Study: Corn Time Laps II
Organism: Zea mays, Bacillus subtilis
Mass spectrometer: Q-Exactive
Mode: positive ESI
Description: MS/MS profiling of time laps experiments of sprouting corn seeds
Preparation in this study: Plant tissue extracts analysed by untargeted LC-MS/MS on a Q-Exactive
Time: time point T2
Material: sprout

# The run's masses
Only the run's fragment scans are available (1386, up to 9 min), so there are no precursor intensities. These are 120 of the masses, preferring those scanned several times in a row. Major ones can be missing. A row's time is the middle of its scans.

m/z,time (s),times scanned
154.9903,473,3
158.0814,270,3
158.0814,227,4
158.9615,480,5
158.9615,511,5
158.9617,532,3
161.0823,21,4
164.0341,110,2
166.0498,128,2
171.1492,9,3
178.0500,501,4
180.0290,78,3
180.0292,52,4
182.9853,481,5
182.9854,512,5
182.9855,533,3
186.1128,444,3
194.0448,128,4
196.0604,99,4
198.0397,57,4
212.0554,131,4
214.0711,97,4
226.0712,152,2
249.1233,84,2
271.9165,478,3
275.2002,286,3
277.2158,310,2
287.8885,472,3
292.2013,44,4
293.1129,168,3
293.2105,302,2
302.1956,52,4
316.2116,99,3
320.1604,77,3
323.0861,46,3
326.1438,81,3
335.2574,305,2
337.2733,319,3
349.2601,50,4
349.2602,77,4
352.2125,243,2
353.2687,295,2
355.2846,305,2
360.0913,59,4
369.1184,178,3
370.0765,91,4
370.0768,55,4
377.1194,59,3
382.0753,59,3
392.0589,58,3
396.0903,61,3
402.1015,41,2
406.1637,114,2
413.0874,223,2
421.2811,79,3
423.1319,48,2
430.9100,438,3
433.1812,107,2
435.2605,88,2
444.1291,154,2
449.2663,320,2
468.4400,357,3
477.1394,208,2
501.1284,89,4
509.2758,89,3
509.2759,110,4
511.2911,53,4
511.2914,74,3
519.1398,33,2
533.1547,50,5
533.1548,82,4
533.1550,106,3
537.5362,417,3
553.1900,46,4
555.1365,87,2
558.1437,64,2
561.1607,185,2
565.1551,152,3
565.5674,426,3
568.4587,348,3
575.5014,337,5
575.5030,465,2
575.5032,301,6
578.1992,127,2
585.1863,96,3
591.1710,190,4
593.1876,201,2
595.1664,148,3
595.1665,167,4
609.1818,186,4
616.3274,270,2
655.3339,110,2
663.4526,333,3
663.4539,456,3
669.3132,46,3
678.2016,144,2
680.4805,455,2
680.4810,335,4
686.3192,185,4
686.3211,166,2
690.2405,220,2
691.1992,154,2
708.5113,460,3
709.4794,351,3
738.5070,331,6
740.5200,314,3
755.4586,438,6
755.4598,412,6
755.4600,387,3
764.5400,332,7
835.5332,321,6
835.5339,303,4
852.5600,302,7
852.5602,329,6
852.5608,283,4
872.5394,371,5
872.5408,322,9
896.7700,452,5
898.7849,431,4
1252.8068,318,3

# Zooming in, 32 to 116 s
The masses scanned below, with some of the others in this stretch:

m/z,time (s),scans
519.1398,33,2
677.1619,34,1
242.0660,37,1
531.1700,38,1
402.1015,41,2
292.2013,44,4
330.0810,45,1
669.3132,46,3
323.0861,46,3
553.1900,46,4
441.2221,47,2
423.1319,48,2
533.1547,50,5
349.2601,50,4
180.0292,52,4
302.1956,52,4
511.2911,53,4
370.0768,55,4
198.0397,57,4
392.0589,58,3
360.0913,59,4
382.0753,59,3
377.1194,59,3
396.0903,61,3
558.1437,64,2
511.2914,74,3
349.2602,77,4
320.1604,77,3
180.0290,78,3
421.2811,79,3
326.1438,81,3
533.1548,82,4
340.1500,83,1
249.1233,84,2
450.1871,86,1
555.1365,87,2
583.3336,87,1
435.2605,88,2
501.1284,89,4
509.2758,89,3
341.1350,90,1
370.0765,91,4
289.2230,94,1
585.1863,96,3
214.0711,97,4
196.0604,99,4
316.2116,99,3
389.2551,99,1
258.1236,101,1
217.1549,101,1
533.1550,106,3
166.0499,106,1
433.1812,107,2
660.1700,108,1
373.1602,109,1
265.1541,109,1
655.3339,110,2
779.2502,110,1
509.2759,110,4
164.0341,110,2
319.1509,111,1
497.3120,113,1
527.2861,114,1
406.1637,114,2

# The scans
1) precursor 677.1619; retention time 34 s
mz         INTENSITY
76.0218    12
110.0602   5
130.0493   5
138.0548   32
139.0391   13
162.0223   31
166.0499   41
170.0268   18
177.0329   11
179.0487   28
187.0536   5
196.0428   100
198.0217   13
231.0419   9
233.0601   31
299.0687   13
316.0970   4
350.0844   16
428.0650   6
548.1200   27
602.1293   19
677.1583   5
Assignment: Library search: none. No formula scored well. Precursor loses C2H5NO2 to 602.1293, C5H7NO3 to 548.1200. Small ions: 139.0391 C7H7O3+, 138.0548 C7H8NO2+, 110.0602 C6H8NO+.

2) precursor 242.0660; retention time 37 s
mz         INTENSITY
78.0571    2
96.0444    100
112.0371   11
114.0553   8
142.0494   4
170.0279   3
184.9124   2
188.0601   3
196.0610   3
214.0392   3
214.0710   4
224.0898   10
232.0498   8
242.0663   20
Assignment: Ion formula probably C10H12NO6+.
Peak assignments:
- 96.0444 C5H6NO+
- 114.0553 C5H8NO2+
- 142.0494 C6H8NO3+
- 242.0663 precursor

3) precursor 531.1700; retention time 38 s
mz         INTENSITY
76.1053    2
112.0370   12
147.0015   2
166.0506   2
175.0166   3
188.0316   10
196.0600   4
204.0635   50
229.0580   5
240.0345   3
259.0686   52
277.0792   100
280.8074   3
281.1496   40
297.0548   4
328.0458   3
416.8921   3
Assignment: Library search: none. Ranked ion formulas (unconfirmed): C22H28N4NaO10+, score 0.10.

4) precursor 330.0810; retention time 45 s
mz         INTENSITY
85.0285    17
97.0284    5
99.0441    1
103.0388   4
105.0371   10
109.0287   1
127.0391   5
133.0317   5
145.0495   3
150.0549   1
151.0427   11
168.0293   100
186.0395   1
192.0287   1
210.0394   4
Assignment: Likely formula C13H15NO9 ([M+H]+, ion C13H16NO9+).
Peak assignments:
- 85.0285 C4H5O2+
- 97.0284 C5H5O2+
- 103.0388 C4H7O3+
- 127.0391 C6H7O3+
- 168.0293 C7H6NO4+
- 210.0394 C9H8NO5+

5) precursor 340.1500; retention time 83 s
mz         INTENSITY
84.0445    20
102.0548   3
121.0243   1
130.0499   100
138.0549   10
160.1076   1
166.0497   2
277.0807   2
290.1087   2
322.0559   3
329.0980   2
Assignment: Composition C15H22N3O6+; not identified further.
Peak assignments:
- 84.0445 C4H6NO+
- 130.0499 C5H8NO3+
- 138.0549 C7H8NO2+

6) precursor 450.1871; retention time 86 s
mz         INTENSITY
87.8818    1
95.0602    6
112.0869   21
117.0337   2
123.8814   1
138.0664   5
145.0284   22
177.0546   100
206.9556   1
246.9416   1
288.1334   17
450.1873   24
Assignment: Likely formula C21H27N3O8 ([M+H]+, ion C21H28N3O8+).
Candidates for C21H27N3O8 [M+H]+, with the chance of each:
- COc1cc(C=CC(=O)NCCc2cncn2C2OC(CO)C(O)C(O)C2O)ccc1O (in silico), p=0.13
- COc1cc(C=CC(=O)NCCc2cn(C3OC(CO)C(O)C(O)C3O)cn2)ccc1O (in silico), p=0.04
- COc1cc(C=CC(=O)NCCc2c[nH]cn2)ccc1OC1OC(CO)C(O)C(O)C1O (in silico), p=0.03
- not listed, p=0.80
Peak assignments:
- 95.0602 C5H7N2+
- 112.0869 C5H10N3+
- 138.0664 C6H8N3O+
- 145.0284 C9H5O2+
- 177.0546 C10H9O3+
- 288.1334 C15H18N3O3+
- 450.1873 precursor

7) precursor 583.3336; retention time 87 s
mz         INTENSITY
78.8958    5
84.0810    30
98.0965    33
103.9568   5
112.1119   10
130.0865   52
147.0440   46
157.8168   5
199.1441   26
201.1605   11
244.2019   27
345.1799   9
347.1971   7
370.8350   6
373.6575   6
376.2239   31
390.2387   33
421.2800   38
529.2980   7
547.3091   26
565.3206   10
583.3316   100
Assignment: Likely formula C28H46N4O9 ([M+H]+, ion C28H47N4O9+). Class: Cinnamic acids and derivatives.
Peak assignments:
- 84.0810 C5H10N+
- 98.0965 C6H12N+
- 112.1119 C7H14N+
- 130.0865 C6H12NO2+
- 147.0440 C9H7O2+
- 199.1441 C10H19N2O2+
- 201.1605 C10H21N2O2+
- 244.2019 C12H26N3O2+
- 345.1799 C19H25N2O4+
- 347.1971 C19H27N2O4+
- 376.2239 C20H30N3O4+
- 390.2387 C21H32N3O4+
- 529.2980 C25H43N3O9+•
- 583.3316 precursor

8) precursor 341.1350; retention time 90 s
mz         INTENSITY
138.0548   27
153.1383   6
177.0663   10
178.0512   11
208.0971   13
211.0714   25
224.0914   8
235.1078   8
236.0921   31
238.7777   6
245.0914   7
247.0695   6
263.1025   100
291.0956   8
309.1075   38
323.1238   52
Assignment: Likely formula C15H20N2O7 ([M+H]+, ion C15H21N2O7+).
Peak assignments:
- 138.0548 C7H8NO2+
- 153.1383 C9H17N2+
- 177.0663 C9H9N2O2+
- 208.0971 C11H14NO3+
- 211.0714 C9H11N2O4+
- 224.0914 C11H14NO4+
- 235.1078 C12H15N2O3+
- 236.0921 C12H14NO4+
- 245.0914 C13H13N2O3+
- 263.1025 C13H15N2O4+ (loss of C2H6O3)
- 309.1075 C14H17N2O6+ (loss of CH4O)
- 323.1238 C15H19N2O6+ (loss of H2O)

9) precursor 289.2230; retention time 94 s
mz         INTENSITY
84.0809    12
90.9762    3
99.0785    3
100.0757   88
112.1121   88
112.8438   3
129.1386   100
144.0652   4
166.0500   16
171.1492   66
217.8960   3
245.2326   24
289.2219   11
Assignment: Likely formula C13H28N4O3 ([M+H]+, ion C13H29N4O3+). Class: Carboxylic acids and derivatives.
Candidates for C13H28N4O3 [M+H]+, with the chance of each:
- NCCCNCCCCNCCCNC(=O)CC(=O)O (in silico), p=0.19
- not listed, p=0.81
Peak assignments:
- 84.0809 C5H10N+
- 100.0757 C5H10NO+
- 112.1121 C7H14N+
- 129.1386 C7H17N2+
- 171.1492 C9H19N2O+
- 289.2219 precursor

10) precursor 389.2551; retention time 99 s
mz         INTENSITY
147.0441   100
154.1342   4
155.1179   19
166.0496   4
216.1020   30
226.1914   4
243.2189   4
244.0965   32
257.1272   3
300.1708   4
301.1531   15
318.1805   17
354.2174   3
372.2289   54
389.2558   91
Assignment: Ion formula probably C21H33N4O3+.
Peak assignments:
- 147.0441 C9H7O2+
- 154.1342 C8H16N3+
- 155.1179 C8H15N2O+
- 216.1020 C13H14NO2+
- 226.1914 C12H24N3O+
- 244.0965 C14H14NO3+
- 300.1708 C17H22N3O2+ (loss of C4H11NO)
- 318.1805 C17H24N3O3+ (loss of C4H9N)
- 372.2289 C21H30N3O3+ (loss of NH3)
- 389.2558 precursor

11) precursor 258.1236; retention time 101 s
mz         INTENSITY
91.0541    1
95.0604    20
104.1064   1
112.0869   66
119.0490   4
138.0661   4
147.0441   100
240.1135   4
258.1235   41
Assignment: Likely formula C14H15N3O2 ([M+H]+, ion C14H16N3O2+). Class: Cinnamic acids and derivatives.
Peak assignments:
- 95.0604 C5H7N2+
- 112.0869 C5H10N3+
- 119.0490 C8H7O+
- 138.0661 C6H8N3O+
- 147.0441 C9H7O2+
- 240.1135 C14H14N3O+ (loss of H2O)
- 258.1235 precursor

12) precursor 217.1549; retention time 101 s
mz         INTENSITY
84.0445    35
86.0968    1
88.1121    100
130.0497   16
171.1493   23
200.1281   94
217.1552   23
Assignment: Likely formula C10H20N2O3 ([M+H]+, ion C10H21N2O3+). Class: Carboxylic acids and derivatives.
Candidates for C10H20N2O3 [M+H]+, with the chance of each:
- 2-amino-5-oxo-5-(pentylamino)pentanoic acid, CCCCCNC(=O)CCC(N)C(=O)O, p=0.17
- CC(C)CCNC(=O)CCC(N)C(=O)O (in silico), p=0.08
- 2-amino-5-(2-methylbutylamino)-5-oxopentanoic acid, CCC(C)CNC(=O)CCC(N)C(=O)O (in silico), p=0.05
- not listed, p=0.70
Peak assignments:
- 84.0445 C4H6NO+
- 88.1121 C5H14N+
- 130.0497 C5H8NO3+ (loss of C5H13N)
- 171.1493 C9H19N2O+ (loss of CH2O2)
- 200.1281 C10H18NO3+ (loss of NH3)
- 217.1552 precursor

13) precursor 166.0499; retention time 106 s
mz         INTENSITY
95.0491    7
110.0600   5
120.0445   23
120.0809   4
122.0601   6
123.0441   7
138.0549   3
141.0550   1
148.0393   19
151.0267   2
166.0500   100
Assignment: Composition C8H8NO3+; not identified further.
Peak assignments:
- 95.0491 C6H7O+ (loss of C2HNO2)
- 110.0600 C6H8NO+ (loss of C2O2)
- 120.0445 C7H6NO+ (loss of CH2O2)
- 122.0601 C7H8NO+ (loss of CO2)
- 123.0441 C7H7O2+ (loss of HNCO)
- 138.0549 C7H8NO2+ (loss of CO)
- 148.0393 C8H6NO2+ (loss of H2O)
- 151.0267 C7H5NO3+•
- 166.0500 precursor

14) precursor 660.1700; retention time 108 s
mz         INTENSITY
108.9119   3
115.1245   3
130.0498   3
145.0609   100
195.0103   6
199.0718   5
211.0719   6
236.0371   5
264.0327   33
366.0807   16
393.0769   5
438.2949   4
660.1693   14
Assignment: Ion formula probably C26H34N3O15S+.
Candidates for C26H33N3O15S [M+H]+, with the chance of each:
- NC(CCC(=O)NC(CSc1c(C=CC(=O)OC2CC(O)(C(=O)O)CC(O)C2O)ccc(O)c1O)C(=O)NCC(=O)O)C(=O)O (in silico), p=0.06
- NC(CCC(=O)NC(CSc1cc(C=CC(=O)OC2CC(O)(C(=O)O)CC(O)C2O)cc(O)c1O)C(=O)NCC(=O)O)C(=O)O (in silico), p=0.04
- not listed, p=0.90
Peak assignments:
- 145.0609 C5H9N2O3+
- 195.0103 C9H7O3S+
- 199.0718 C8H11N2O4+
- 211.0719 C9H11N2O4+
- 264.0327 C12H10NO4S+
- 393.0769 C13H17N2O12+
- 660.1693 precursor

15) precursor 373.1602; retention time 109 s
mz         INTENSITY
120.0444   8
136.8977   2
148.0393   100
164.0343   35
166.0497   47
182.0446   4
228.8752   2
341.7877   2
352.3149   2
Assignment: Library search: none. Ranked ion formulas (unconfirmed): C16H25N2O8+, score 0.64. If right, neutral C16H24N2O8, [M+H]+. Under C16H25N2O8+: assigned ions: 166.0497 C8H8NO3+, 164.0343 C8H6NO3+, 148.0393 C8H6NO2+, 120.0444 C7H6NO+.

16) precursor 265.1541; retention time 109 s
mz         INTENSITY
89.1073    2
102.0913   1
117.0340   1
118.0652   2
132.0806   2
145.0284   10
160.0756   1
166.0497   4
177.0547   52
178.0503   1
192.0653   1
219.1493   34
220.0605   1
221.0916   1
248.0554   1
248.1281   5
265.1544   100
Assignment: Likely Feruloylputrescine, COc1cc(C=CC(=O)NCCCCN)ccc1O (C14H20N2O3, [M+H]+). Class: Cinnamic acids and derivatives.
Candidates for C14H20N2O3 [M+H]+, with the chance of each:
- Feruloylputrescine, COc1cc(C=CC(=O)NCCCCN)ccc1O, p=0.75
- not listed, p=0.25
Peak assignments:
- 89.1073 C4H13N2+ (piece *NCCCCN)
- 118.0652 C8H8N+
- 145.0284 C9H5O2+
- 166.0497 C8H8NO3+ (loss of C6H13N)
- 177.0547 C10H9O3+ feruloyl acylium
- 219.1493 C13H19N2O+ (loss of CH2O2)
- 248.1281 C14H18NO3+ (loss of NH3)
- 265.1544 precursor

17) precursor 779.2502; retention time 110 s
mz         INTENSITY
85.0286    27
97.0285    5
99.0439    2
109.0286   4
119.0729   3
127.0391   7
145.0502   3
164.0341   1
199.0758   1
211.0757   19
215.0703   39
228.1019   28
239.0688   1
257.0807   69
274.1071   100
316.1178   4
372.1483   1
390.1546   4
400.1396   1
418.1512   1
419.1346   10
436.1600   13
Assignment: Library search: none. No formula scored well. Small ions: 127.0391 C6H7O3+, 85.0286 C4H5O2+.

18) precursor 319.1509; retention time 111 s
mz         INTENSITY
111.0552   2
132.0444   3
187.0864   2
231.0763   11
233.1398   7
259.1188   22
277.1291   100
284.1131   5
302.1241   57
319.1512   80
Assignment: Ion formula probably C14H19N6O3+.
Peak assignments:
- 231.0763 C12H11N2O3+ (loss of C2H8N4)
- 233.1398 C12H17N4O+ (loss of C2H2N2O2)
- 259.1188 C13H15N4O2+ (loss of CH4N2O)
- 277.1291 C13H17N4O3+ (loss of CH2N2)
- 302.1241 C14H16N5O3+ (loss of NH3)
- 319.1512 precursor

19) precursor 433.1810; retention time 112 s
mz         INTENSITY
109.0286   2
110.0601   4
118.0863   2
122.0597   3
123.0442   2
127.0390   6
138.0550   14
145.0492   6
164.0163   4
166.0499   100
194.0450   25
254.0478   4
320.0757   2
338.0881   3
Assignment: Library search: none. Ranked ion formulas (unconfirmed): C18H29N2O10+, score 0.43. Small ions: 138.0550 C7H8NO2+, 127.0390 C6H7O3+.

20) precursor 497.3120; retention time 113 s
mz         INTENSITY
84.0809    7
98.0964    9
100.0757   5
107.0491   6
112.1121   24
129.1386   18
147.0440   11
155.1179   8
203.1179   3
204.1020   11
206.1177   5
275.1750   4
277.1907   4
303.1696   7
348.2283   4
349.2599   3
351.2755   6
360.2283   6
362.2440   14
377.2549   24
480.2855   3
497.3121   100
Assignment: Likely formula C28H40N4O4 ([M+H]+, ion C28H41N4O4+).
Candidates for C28H40N4O4 [M+H]+, with the chance of each:
- O=C1CC(c2ccc(O)cc2)NCCCNCCCCN(C(=O)CCc2ccc(O)cc2)CCCN1 (in silico), p=0.20
- not listed, p=0.80
Peak assignments:
- 84.0809 C5H10N+
- 98.0964 C6H12N+
- 100.0757 C5H10NO+
- 107.0491 C7H7O+
- 112.1121 C7H14N+
- 129.1386 C7H17N2+
- 147.0440 C9H7O2+
- 155.1179 C8H15N2O+
- 203.1179 C12H15N2O+
- 204.1020 C12H14NO2+
- 206.1177 C12H16NO2+
- 275.1750 C16H23N2O2+
- 277.1907 C16H25N2O2+
- 303.1696 C17H23N2O3+
- 348.2283 C19H30N3O3+
- 349.2599 C19H33N4O2+
- 351.2755 C19H35N4O2+
- 360.2283 C20H30N3O3+
- 362.2440 C20H32N3O3+
- 377.2549 C20H33N4O3+
- 480.2855 C28H38N3O4+ (loss of NH3)
- 497.3121 precursor

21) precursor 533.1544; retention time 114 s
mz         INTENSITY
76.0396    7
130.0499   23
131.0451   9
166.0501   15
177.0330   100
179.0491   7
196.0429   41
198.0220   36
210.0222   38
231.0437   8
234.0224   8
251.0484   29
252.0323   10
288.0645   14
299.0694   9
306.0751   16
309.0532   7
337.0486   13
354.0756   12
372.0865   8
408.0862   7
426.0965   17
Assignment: Likely formula C20H28N4O11S ([M+H]+, ion C20H29N4O11S+). Class: Carboxylic acids and derivatives.
Peak assignments:
- 76.0396 C2H6NO2+
- 130.0499 C5H8NO3+
- 131.0451 C4H7N2O3+
- 166.0501 C8H8NO3+
- 196.0429 C9H10NO2S+
- 198.0220 C8H8NO3S+
- 210.0222 C9H8NO3S+
- 234.0224 C11H8NO3S+
- 252.0323 C11H10NO4S+
- 288.0645 C10H14N3O5S+
- 299.0694 C12H15N2O5S+
- 309.0532 C13H13N2O5S+
- 337.0486 C14H13N2O6S+
- 354.0756 C14H16N3O6S+
- 372.0865 C14H18N3O7S+
- 408.0862 C17H18N3O7S+
- 426.0965 C17H20N3O8S+

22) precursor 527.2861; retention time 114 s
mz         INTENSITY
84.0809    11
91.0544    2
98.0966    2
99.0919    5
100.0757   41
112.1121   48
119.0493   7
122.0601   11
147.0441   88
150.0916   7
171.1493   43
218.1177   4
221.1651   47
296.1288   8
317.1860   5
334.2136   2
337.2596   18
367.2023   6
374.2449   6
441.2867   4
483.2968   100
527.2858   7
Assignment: Likely formula C28H38N4O6 ([M+H]+, ion C28H39N4O6+).
Peak assignments:
- 84.0809 C5H10N+
- 99.0919 C5H11N2+
- 100.0757 C5H10NO+
- 112.1121 C7H14N+
- 119.0493 C8H7O+
- 122.0601 C7H8NO+
- 147.0441 C9H7O2+
- 150.0916 C9H12NO+
- 171.1493 C9H19N2O+
- 221.1651 C13H21N2O+
- 296.1288 C18H18NO3+
- 317.1860 C18H25N2O3+
- 367.2023 C22H27N2O3+
- 374.2449 C21H32N3O3+
- 483.2968 C27H39N4O4+ (loss of CO2)
- 527.2858 precursor

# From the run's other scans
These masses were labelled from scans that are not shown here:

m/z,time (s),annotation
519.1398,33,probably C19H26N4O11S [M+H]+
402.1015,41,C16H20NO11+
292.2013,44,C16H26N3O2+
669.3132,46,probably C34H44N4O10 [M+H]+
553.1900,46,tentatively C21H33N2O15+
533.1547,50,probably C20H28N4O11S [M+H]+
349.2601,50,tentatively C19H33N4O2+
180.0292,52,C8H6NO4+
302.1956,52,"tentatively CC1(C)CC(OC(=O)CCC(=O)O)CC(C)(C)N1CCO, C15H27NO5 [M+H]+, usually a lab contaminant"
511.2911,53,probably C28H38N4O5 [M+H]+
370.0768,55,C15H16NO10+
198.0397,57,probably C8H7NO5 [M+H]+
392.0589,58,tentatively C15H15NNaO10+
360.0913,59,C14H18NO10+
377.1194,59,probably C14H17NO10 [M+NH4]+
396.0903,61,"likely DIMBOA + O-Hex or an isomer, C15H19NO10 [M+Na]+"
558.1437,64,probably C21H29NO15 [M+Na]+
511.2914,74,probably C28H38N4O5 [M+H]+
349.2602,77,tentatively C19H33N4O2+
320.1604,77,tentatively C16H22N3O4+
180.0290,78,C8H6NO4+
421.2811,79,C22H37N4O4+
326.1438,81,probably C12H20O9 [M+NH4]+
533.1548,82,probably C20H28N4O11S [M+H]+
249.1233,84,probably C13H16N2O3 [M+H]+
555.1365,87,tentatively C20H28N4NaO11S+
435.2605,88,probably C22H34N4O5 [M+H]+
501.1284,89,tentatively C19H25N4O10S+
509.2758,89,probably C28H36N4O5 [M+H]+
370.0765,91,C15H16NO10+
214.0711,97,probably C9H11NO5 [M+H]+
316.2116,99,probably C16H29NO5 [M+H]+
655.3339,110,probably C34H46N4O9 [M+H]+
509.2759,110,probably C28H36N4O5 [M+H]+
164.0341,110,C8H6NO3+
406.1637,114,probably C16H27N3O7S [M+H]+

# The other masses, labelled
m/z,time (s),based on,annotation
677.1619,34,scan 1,unknown
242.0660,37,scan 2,tentatively C10H12NO6+
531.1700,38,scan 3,unknown
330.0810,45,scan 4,probably C13H15NO9 [M+H]+
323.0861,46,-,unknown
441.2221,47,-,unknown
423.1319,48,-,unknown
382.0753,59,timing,probably [M+Na]+ of the molecule that gives 377.1194 (C14H17NO10)
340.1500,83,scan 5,C15H22N3O6+
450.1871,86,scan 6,probably C21H27N3O8 [M+H]+
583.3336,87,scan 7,probably C28H46N4O9 [M+H]+
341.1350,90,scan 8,probably C15H20N2O7 [M+H]+
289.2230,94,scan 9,probably C13H28N4O3 [M+H]+
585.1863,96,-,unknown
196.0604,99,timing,probably [M+H-H2O]+ of the molecule that gives 214.0711 (C9H11NO5)
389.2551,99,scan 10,tentatively C21H33N4O3+
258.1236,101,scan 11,probably C14H15N3O2 [M+H]+
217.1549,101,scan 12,probably C10H20N2O3 [M+H]+
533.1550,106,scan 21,probably C20H28N4O11S [M+H]+
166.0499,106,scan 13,C8H8NO3+
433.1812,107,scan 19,unknown
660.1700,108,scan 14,tentatively C26H34N3O15S+
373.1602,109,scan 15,unknown
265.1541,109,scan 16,"likely Feruloylputrescine, C14H20N2O3 [M+H]+"
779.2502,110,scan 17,unknown
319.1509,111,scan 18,tentatively C14H19N6O3+
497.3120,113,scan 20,probably C28H40N4O4 [M+H]+
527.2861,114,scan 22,probably C28H38N4O6 [M+H]+

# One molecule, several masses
- At 59 s, 2 masses probably come from one molecule, C14H17NO10: 377.1194 [M+NH4]+ and 382.0753 [M+Na]+.
- At 97 s, 2 masses probably come from one molecule, C9H11NO5: 214.0711 [M+H]+ and 196.0604 [M+H-H2O]+.